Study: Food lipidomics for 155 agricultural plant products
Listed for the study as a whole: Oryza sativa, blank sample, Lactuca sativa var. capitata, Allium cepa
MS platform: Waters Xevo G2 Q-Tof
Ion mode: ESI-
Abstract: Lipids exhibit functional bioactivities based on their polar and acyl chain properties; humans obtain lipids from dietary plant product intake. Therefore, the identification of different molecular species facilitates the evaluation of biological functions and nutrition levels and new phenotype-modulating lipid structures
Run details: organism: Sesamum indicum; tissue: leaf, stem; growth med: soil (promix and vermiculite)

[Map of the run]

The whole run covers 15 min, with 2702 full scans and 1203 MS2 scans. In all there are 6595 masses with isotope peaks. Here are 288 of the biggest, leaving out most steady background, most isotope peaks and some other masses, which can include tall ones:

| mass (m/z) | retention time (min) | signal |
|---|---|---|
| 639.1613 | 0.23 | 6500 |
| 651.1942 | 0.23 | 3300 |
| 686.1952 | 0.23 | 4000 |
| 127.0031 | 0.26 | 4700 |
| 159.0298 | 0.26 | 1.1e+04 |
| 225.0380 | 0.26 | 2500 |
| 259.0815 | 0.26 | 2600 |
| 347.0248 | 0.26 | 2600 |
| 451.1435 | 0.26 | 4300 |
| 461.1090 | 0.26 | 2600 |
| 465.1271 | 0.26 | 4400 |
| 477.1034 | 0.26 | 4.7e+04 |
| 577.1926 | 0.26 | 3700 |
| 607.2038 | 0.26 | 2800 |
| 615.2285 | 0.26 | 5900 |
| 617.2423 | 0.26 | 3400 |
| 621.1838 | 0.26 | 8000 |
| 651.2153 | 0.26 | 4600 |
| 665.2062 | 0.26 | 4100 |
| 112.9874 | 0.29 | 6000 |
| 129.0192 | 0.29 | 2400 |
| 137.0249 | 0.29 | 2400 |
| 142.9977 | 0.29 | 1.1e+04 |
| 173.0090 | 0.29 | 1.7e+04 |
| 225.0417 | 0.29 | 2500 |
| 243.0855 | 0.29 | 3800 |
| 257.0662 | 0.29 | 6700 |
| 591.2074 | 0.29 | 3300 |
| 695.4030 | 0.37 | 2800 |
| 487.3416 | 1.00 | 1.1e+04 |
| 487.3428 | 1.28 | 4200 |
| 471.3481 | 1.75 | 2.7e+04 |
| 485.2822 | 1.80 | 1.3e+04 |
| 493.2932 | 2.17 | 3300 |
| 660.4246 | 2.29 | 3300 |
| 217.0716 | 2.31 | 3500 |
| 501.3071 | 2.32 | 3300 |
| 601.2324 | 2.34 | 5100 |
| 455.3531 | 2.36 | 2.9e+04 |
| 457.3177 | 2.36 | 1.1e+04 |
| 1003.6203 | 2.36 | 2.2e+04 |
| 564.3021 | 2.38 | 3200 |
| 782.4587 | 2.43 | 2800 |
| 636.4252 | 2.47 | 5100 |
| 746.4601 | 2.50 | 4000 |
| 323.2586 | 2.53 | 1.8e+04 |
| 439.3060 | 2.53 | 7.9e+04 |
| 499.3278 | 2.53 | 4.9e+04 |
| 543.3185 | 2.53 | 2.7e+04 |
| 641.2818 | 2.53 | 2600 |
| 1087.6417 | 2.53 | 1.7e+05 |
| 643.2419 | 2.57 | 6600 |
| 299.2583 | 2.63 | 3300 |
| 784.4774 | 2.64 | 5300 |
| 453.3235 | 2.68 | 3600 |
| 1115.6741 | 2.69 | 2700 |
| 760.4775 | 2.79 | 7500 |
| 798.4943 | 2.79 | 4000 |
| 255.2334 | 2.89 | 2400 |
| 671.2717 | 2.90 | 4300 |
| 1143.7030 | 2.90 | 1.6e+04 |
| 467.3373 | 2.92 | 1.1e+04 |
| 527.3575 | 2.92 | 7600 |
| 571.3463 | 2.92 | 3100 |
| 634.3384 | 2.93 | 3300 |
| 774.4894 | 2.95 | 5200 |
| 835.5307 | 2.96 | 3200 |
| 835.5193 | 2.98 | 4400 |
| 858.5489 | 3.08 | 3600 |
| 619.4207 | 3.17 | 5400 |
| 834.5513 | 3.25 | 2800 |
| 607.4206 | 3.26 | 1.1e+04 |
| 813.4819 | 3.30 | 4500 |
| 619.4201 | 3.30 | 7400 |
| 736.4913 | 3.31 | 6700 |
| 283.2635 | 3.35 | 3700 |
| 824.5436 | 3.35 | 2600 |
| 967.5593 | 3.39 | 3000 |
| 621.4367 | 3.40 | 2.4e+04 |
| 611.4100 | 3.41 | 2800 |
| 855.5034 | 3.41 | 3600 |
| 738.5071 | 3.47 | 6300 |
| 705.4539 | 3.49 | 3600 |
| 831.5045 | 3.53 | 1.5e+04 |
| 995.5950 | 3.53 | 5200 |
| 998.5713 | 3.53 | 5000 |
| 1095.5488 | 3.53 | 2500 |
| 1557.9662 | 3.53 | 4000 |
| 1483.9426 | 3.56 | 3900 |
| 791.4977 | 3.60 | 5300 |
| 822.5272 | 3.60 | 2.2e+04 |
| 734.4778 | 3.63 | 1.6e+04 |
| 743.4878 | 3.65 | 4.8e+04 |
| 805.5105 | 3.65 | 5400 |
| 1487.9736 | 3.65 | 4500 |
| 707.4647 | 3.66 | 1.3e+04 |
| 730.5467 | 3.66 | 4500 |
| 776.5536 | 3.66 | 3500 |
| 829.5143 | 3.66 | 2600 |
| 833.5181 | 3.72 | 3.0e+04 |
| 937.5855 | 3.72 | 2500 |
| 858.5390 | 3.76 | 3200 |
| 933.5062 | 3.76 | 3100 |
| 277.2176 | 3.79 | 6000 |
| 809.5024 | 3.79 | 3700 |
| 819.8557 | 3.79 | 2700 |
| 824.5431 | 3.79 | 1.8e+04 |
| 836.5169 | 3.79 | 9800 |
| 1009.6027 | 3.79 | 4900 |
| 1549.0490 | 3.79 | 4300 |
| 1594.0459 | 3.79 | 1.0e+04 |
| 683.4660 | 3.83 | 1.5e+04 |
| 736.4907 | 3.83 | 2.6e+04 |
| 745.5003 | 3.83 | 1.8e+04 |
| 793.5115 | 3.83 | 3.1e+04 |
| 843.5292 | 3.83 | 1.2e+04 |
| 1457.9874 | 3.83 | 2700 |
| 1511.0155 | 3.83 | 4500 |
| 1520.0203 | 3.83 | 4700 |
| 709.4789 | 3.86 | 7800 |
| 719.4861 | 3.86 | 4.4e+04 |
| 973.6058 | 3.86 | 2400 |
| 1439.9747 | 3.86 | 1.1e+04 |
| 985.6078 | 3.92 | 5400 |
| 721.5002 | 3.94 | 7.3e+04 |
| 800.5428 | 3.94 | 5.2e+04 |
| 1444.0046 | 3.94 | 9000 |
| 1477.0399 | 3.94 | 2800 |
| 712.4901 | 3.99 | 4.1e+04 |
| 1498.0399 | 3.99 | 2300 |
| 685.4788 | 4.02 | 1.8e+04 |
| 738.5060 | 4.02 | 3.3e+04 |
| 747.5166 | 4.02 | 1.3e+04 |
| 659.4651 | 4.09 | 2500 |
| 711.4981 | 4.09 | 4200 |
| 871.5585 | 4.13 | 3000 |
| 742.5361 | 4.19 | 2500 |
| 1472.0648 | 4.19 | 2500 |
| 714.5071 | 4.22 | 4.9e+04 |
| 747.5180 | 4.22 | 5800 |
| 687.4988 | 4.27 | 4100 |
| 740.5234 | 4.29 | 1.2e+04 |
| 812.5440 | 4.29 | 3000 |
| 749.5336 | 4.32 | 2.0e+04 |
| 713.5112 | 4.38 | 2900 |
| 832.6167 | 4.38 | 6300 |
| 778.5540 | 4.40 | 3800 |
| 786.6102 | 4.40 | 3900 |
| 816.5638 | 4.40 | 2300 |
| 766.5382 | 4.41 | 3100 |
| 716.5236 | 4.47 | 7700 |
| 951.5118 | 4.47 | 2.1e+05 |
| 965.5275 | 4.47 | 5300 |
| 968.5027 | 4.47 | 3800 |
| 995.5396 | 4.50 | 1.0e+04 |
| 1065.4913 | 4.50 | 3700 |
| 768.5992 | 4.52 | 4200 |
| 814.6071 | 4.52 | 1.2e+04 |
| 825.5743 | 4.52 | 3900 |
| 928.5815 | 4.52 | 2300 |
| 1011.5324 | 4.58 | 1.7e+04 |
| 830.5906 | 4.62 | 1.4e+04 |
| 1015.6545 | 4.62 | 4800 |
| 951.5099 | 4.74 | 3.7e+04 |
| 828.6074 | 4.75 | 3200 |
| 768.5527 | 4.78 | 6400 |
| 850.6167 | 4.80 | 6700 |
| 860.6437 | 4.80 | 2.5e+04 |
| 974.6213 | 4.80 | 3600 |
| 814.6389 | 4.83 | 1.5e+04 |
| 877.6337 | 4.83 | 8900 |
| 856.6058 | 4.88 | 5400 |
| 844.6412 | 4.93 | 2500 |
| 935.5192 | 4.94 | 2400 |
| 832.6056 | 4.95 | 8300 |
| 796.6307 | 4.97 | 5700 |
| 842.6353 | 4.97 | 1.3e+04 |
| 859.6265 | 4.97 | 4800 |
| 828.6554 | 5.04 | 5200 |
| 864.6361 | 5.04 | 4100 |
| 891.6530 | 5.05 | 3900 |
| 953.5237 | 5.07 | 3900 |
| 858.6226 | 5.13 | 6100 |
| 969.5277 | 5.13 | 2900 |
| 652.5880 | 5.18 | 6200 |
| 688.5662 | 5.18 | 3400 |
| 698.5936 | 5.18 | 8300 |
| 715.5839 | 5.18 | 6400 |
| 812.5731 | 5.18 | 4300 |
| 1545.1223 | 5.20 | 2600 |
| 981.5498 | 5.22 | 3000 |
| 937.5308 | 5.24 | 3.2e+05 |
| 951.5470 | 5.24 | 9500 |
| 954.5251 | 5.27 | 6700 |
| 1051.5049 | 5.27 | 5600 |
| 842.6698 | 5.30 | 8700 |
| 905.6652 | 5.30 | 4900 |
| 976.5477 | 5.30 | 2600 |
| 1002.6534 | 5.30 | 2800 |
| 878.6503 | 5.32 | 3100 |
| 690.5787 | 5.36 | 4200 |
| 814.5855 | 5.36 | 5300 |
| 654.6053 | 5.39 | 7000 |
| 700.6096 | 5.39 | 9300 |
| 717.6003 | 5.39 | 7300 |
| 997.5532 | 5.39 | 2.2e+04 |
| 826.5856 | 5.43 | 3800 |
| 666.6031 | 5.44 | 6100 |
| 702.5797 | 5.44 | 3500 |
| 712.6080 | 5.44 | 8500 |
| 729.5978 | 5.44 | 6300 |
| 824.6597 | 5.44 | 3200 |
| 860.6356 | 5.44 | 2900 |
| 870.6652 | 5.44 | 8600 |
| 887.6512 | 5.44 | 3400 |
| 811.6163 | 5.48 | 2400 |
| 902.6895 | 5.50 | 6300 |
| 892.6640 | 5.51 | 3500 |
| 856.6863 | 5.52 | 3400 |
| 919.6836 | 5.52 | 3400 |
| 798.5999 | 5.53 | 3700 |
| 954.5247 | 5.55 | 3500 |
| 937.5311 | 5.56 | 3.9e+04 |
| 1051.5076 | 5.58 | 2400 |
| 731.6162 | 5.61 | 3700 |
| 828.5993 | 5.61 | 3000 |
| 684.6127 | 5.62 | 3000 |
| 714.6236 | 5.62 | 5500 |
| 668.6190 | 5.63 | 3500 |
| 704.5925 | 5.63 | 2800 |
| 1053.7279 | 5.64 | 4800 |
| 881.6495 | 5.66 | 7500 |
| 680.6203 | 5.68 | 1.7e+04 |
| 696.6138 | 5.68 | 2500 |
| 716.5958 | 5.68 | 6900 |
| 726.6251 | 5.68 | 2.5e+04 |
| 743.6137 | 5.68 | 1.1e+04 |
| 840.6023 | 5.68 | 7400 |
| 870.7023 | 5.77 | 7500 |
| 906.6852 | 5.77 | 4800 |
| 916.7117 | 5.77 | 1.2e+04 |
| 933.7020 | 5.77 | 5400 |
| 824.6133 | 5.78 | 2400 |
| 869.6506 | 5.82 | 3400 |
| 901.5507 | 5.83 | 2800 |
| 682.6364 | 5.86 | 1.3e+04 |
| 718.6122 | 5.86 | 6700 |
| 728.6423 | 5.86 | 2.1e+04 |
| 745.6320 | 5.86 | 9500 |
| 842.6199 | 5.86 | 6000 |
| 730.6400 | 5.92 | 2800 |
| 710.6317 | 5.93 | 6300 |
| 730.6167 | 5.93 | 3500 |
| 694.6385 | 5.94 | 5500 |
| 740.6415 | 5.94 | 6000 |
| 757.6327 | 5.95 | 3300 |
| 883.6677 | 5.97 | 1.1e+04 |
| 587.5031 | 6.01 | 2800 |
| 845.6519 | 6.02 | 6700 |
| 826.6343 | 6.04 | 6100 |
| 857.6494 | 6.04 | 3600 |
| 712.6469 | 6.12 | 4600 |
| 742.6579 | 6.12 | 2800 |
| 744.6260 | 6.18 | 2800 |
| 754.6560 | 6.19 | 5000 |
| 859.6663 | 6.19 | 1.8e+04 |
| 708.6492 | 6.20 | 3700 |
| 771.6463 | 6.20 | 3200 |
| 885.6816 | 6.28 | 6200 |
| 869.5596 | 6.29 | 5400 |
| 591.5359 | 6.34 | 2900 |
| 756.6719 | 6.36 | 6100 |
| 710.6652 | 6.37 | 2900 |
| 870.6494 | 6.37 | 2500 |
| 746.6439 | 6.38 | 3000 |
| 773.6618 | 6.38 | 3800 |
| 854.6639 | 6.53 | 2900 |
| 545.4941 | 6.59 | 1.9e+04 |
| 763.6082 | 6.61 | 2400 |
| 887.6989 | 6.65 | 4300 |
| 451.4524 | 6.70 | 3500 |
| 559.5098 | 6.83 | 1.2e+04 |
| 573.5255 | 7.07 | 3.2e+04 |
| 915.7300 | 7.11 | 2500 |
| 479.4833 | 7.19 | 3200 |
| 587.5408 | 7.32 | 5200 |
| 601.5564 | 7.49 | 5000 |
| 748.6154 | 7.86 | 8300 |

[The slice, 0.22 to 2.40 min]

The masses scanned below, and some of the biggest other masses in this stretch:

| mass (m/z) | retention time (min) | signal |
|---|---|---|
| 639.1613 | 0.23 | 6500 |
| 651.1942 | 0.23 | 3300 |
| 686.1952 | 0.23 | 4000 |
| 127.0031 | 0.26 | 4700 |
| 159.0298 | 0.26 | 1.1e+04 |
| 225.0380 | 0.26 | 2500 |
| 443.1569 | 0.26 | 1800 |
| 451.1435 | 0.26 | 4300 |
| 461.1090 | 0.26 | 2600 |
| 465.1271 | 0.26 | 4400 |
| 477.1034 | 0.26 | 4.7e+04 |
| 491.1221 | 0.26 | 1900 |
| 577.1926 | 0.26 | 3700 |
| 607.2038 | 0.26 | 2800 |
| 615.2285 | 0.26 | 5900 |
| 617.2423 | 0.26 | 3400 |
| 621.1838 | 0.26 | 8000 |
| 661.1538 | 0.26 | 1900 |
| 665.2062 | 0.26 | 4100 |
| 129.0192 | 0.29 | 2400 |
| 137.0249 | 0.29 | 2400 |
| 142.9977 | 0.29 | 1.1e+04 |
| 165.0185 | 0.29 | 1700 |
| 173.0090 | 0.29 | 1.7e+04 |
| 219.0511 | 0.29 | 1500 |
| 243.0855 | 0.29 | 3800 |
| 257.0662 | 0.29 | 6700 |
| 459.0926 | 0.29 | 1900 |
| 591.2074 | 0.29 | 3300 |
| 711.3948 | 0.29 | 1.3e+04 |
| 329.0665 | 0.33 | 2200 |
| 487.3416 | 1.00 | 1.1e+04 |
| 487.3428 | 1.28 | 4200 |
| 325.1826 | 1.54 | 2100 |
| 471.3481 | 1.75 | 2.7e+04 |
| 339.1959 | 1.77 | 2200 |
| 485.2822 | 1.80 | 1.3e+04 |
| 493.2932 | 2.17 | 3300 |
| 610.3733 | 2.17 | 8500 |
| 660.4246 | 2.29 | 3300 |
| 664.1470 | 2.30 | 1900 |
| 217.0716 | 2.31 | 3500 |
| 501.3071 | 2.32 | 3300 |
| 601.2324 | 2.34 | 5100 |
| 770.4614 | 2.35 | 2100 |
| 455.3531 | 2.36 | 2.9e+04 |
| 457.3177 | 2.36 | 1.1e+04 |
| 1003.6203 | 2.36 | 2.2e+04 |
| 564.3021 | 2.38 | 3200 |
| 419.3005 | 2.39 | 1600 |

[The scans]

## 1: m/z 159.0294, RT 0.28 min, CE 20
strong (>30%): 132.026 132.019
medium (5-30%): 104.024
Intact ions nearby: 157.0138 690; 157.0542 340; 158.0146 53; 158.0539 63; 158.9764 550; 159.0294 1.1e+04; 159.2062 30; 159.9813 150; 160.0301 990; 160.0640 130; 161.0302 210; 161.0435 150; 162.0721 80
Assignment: Tentative composition C6H7O5-. Much of the strong signal is not assigned to this ion.

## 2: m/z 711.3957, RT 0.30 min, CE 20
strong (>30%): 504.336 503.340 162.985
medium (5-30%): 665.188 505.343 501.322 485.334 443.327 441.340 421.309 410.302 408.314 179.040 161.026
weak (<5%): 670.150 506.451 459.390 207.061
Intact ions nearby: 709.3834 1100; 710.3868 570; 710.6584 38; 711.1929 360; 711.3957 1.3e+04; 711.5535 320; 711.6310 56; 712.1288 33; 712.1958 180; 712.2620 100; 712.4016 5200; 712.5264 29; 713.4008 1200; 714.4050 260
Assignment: Tentative composition C37H59O13-. Class: Prenol lipids.
Peaks: m/z 421.309 C29H41O2- | m/z 441.340 C29H45O3- | m/z 485.334 C23H49O10- | m/z 501.322 C30H45O6- | m/z 503.340 C30H47O6-

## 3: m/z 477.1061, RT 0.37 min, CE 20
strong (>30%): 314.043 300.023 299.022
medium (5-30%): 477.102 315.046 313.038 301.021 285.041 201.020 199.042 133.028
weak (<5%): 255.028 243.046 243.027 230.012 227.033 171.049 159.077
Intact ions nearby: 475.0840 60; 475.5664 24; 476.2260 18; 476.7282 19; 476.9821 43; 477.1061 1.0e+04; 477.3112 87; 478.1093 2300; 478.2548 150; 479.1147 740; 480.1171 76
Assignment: Ion formula C22H21O12-; adduct and structure open. A better scan would help confirm this.

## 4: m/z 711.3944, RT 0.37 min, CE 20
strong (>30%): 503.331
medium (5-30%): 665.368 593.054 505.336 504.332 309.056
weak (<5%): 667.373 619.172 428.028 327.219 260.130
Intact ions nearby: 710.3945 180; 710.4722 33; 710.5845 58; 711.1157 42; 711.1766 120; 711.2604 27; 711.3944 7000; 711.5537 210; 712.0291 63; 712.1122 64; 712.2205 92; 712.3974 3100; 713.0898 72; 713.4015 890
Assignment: Tentative composition C37H59O13-. Much of the strong signal is not assigned to this ion.

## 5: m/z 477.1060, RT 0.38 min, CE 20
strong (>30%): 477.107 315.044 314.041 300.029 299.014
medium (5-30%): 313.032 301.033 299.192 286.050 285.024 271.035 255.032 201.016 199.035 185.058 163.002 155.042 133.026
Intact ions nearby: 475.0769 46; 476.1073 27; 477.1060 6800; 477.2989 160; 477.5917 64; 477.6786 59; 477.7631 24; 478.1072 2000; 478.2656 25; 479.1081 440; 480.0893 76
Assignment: Ion formula C22H21O12-; adduct and structure open. A better scan would help confirm this.

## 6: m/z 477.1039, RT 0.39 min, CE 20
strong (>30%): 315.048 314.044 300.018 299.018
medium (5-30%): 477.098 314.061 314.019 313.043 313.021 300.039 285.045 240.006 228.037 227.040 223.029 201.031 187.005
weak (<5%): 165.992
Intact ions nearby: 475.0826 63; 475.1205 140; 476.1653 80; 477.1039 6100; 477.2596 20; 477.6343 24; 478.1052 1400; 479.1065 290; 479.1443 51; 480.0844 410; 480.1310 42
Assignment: [M-H]- of C22H22O12; a weak lead is Isorhamnetin-3-O-glucoside, COc1cc(-c2oc3cc(O)cc(O)c3c(=O)c2OC2OC(CO)C(O)C(O)C2O)ccc1O or something close to it.
Peaks: m/z 227.040 C6H11O9- | m/z 285.045 C8H13O11- | m/z 313.021 C12H9O10- | m/z 313.043 C9H13O12- | m/z 477.098 C22H21O12- (precursor)

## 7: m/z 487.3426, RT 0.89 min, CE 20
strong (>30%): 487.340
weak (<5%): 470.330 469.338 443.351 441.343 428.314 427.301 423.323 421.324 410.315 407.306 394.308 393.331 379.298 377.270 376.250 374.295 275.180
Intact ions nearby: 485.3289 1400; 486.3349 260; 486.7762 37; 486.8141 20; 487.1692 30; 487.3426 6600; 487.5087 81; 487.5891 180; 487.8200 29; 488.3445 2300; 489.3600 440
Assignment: Ion formula C30H47O5-; adduct and structure open.

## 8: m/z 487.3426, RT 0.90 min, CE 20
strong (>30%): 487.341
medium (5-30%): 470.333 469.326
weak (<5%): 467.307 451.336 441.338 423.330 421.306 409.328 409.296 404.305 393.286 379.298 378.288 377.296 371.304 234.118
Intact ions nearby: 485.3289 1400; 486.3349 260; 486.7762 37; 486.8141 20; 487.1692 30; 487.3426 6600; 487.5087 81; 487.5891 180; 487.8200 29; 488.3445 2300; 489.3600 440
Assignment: Ion formula C30H47O5-; adduct and structure open.

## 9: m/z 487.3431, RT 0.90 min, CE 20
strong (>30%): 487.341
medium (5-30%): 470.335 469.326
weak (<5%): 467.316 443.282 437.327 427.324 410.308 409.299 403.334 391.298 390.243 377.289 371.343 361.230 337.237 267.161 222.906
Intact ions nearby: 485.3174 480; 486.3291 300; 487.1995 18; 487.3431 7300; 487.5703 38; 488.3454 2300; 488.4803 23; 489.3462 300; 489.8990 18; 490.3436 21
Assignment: Tentative composition C30H47O5-.

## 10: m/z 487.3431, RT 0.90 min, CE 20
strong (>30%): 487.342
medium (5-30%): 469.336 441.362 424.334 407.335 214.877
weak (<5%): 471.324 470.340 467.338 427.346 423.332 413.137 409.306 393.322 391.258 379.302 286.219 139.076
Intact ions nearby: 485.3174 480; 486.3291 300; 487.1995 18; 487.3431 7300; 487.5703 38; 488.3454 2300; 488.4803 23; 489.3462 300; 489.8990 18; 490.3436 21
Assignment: Ion formula C30H47O5-; adduct and structure open.

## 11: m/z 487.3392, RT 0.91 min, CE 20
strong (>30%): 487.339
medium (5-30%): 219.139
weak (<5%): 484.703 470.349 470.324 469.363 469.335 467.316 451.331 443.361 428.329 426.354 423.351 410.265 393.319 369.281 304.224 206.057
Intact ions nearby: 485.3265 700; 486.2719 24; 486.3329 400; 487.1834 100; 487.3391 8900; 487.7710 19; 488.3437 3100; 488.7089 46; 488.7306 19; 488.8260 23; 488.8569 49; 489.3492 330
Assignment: Ion formula C30H47O5-; adduct and structure open. A better scan would help confirm this.
Peaks: m/z 219.139 C14H19O2- | m/z 369.281 C25H37O2- | m/z 393.319 C28H41O- (loss of C2H6O4) | m/z 469.335 C30H45O4- (loss of H2O) | m/z 487.339 C30H47O5- (precursor)

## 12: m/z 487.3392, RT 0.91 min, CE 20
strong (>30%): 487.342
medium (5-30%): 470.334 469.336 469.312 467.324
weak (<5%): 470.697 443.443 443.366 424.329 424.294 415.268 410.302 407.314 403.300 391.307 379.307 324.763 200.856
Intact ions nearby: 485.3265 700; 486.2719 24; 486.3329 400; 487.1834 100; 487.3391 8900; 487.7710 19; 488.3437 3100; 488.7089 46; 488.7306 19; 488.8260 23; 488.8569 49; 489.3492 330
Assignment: Ion formula C30H47O5-; adduct and structure open. A better scan would help confirm this.

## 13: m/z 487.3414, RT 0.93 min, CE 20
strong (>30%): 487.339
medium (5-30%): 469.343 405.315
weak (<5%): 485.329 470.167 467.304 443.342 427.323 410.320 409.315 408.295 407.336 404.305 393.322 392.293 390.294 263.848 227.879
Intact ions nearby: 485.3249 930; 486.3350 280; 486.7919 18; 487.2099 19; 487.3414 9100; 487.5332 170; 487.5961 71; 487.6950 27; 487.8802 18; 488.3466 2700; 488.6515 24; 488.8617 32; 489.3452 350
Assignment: Tentative composition C30H47O5-.

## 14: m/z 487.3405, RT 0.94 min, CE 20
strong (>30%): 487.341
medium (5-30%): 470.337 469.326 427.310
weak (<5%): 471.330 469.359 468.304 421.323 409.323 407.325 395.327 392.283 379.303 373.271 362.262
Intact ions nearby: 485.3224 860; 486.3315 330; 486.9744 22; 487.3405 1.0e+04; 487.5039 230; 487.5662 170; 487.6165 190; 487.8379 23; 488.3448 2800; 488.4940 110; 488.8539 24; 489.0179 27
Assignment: Ion formula C30H47O5-; adduct and structure open. A better scan would help confirm this.

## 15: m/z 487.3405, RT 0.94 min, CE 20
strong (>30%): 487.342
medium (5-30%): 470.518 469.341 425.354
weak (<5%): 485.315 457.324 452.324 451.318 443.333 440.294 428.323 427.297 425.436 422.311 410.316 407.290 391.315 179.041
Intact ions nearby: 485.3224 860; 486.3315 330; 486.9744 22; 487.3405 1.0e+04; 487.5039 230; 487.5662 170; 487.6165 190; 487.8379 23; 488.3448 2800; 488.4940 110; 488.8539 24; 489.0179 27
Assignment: Ion formula C30H47O5-; adduct and structure open. A better scan would help confirm this.

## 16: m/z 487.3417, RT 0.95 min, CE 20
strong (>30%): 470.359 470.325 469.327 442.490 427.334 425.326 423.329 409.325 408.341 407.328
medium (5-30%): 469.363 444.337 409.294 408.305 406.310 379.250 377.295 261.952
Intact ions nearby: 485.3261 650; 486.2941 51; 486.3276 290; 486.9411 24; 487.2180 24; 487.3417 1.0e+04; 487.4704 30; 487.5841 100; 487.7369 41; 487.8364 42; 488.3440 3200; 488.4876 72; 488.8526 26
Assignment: Neutral losses: HNCO to 444.337, C6H6 to 409.294.

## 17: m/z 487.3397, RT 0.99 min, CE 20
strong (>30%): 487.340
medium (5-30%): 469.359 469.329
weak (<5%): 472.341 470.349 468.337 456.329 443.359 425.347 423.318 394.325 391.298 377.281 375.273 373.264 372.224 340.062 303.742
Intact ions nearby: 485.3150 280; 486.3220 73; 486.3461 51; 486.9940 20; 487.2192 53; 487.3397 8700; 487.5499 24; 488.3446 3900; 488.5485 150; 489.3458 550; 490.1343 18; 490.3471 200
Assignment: Tentative composition C30H47O5-.

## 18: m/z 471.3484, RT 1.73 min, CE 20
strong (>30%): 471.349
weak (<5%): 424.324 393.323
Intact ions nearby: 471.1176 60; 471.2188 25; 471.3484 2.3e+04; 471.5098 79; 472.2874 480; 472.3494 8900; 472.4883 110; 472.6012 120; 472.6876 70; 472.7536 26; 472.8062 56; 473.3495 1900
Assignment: Tentative composition C30H47O4-. A better scan would help confirm this.

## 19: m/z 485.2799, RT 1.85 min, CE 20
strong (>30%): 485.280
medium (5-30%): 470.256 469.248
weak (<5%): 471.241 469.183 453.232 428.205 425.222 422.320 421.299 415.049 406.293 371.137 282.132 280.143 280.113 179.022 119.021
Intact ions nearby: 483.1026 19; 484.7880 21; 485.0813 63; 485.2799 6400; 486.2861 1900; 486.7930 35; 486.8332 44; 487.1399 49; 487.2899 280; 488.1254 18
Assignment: Tentatively CC(C)(C)c1cc2c(c(C(C)(C)C)c1)OP(=O)(O)Oc1c(cc(C(C)(C)C)cc1C(C)(C)C)C2 (C29H43O4P, [M-H]-). A better scan would help confirm this.
Ranked candidates for C29H43O4P [M-H]-: CC(C)(C)c1cc2c(c(C(C)(C)C)c1)OP(=O)(O)Oc1c(cc(C(C)(C)C)cc1C(C)(C)C)C2, p=58% | something else, p=42%
Peaks: m/z 425.222 C26H34O3P- (loss of C3H8O) | m/z 469.248 C28H38O4P- (loss of CH4) | m/z 485.280 C29H42O4P- (precursor)

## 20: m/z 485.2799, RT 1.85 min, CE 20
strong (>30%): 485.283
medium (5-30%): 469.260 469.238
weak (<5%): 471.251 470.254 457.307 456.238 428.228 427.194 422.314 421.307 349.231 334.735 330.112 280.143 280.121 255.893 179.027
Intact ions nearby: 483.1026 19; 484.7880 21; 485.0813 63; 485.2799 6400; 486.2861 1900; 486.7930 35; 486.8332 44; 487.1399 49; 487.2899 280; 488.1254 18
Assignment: Tentative composition C29H42O4P-. A better scan would help confirm this.

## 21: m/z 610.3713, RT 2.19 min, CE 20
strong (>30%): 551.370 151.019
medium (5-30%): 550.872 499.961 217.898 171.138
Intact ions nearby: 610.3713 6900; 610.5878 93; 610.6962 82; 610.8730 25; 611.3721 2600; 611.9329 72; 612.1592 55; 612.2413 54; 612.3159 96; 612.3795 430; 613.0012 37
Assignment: Tentatively the lipid PE 22:0 (C27H54NO8P, [M+CH3COO]-).
Peaks: m/z 171.138 C10H19O2- | m/z 551.370 C28H56O8P- (loss of CHNO2)

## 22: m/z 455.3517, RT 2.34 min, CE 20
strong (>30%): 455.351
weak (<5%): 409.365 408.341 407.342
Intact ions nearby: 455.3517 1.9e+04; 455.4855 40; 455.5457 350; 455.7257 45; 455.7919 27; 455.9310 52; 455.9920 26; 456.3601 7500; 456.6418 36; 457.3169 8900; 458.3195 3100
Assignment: Ion formula C30H47O3-; adduct and structure open.

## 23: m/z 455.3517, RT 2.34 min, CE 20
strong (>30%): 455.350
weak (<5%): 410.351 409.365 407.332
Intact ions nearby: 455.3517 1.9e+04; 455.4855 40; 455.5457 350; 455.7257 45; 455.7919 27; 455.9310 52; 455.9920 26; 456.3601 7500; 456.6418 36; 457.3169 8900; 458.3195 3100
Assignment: Tentative composition C30H47O3-. A better scan would help confirm this.
Peaks: m/z 407.332 C29H43O- (loss of CH4O2) | m/z 455.350 C30H47O3- (precursor)

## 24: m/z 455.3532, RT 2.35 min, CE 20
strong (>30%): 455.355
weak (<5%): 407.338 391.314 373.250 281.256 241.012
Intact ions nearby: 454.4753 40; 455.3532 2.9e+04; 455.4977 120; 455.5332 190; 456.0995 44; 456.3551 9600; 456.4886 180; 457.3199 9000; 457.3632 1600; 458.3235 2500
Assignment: Tentative composition C30H47O3-.

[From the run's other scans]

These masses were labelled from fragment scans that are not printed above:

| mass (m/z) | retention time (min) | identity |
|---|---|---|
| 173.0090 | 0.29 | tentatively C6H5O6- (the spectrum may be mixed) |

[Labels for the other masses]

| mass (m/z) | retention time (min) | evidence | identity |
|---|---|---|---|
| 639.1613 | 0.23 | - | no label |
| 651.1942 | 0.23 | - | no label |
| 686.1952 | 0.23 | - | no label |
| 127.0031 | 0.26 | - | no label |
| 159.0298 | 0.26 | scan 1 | tentatively C6H7O5- (the spectrum may be mixed) |
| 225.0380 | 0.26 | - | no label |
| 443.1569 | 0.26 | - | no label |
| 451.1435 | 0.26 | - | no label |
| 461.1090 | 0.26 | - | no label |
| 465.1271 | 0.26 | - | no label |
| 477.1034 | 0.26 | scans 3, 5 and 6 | tentatively Isorhamnetin-3-O-glucoside or an isomer, C22H22O12 [M-H]- |
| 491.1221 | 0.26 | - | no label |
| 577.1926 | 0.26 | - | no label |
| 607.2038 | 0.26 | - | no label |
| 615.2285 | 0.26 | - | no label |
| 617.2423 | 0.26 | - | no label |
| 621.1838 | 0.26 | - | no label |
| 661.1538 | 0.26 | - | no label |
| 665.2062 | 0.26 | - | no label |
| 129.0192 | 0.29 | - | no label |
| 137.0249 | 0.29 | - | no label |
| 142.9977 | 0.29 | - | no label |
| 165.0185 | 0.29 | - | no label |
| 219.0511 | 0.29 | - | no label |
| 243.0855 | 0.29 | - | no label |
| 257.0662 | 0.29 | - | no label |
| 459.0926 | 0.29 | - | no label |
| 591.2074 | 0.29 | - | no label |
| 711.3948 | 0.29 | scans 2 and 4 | tentatively C37H59O13- |
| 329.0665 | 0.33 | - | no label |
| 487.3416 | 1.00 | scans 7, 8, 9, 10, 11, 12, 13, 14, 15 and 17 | probably C30H47O5- |
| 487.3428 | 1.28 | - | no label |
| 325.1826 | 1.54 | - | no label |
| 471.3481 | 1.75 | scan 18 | tentatively C30H47O4- |
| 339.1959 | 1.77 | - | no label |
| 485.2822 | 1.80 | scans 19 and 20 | tentatively CC(C)(C)c1cc2c(c(C(C)(C)C)c1)OP(=O)(O)Oc1c(cc(C(C)(C)C)cc1C(C)(C)C)C2, C29H43O4P [M-H]-, usually a lab contaminant |
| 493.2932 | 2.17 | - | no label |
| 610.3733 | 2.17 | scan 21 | tentatively PE 22:0, C27H54NO8P [M+CH3COO]- |
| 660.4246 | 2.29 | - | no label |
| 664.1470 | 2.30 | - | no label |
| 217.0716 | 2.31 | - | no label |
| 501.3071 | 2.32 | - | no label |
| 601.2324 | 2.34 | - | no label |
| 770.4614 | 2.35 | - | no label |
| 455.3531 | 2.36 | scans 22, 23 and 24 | probably C30H47O3- |
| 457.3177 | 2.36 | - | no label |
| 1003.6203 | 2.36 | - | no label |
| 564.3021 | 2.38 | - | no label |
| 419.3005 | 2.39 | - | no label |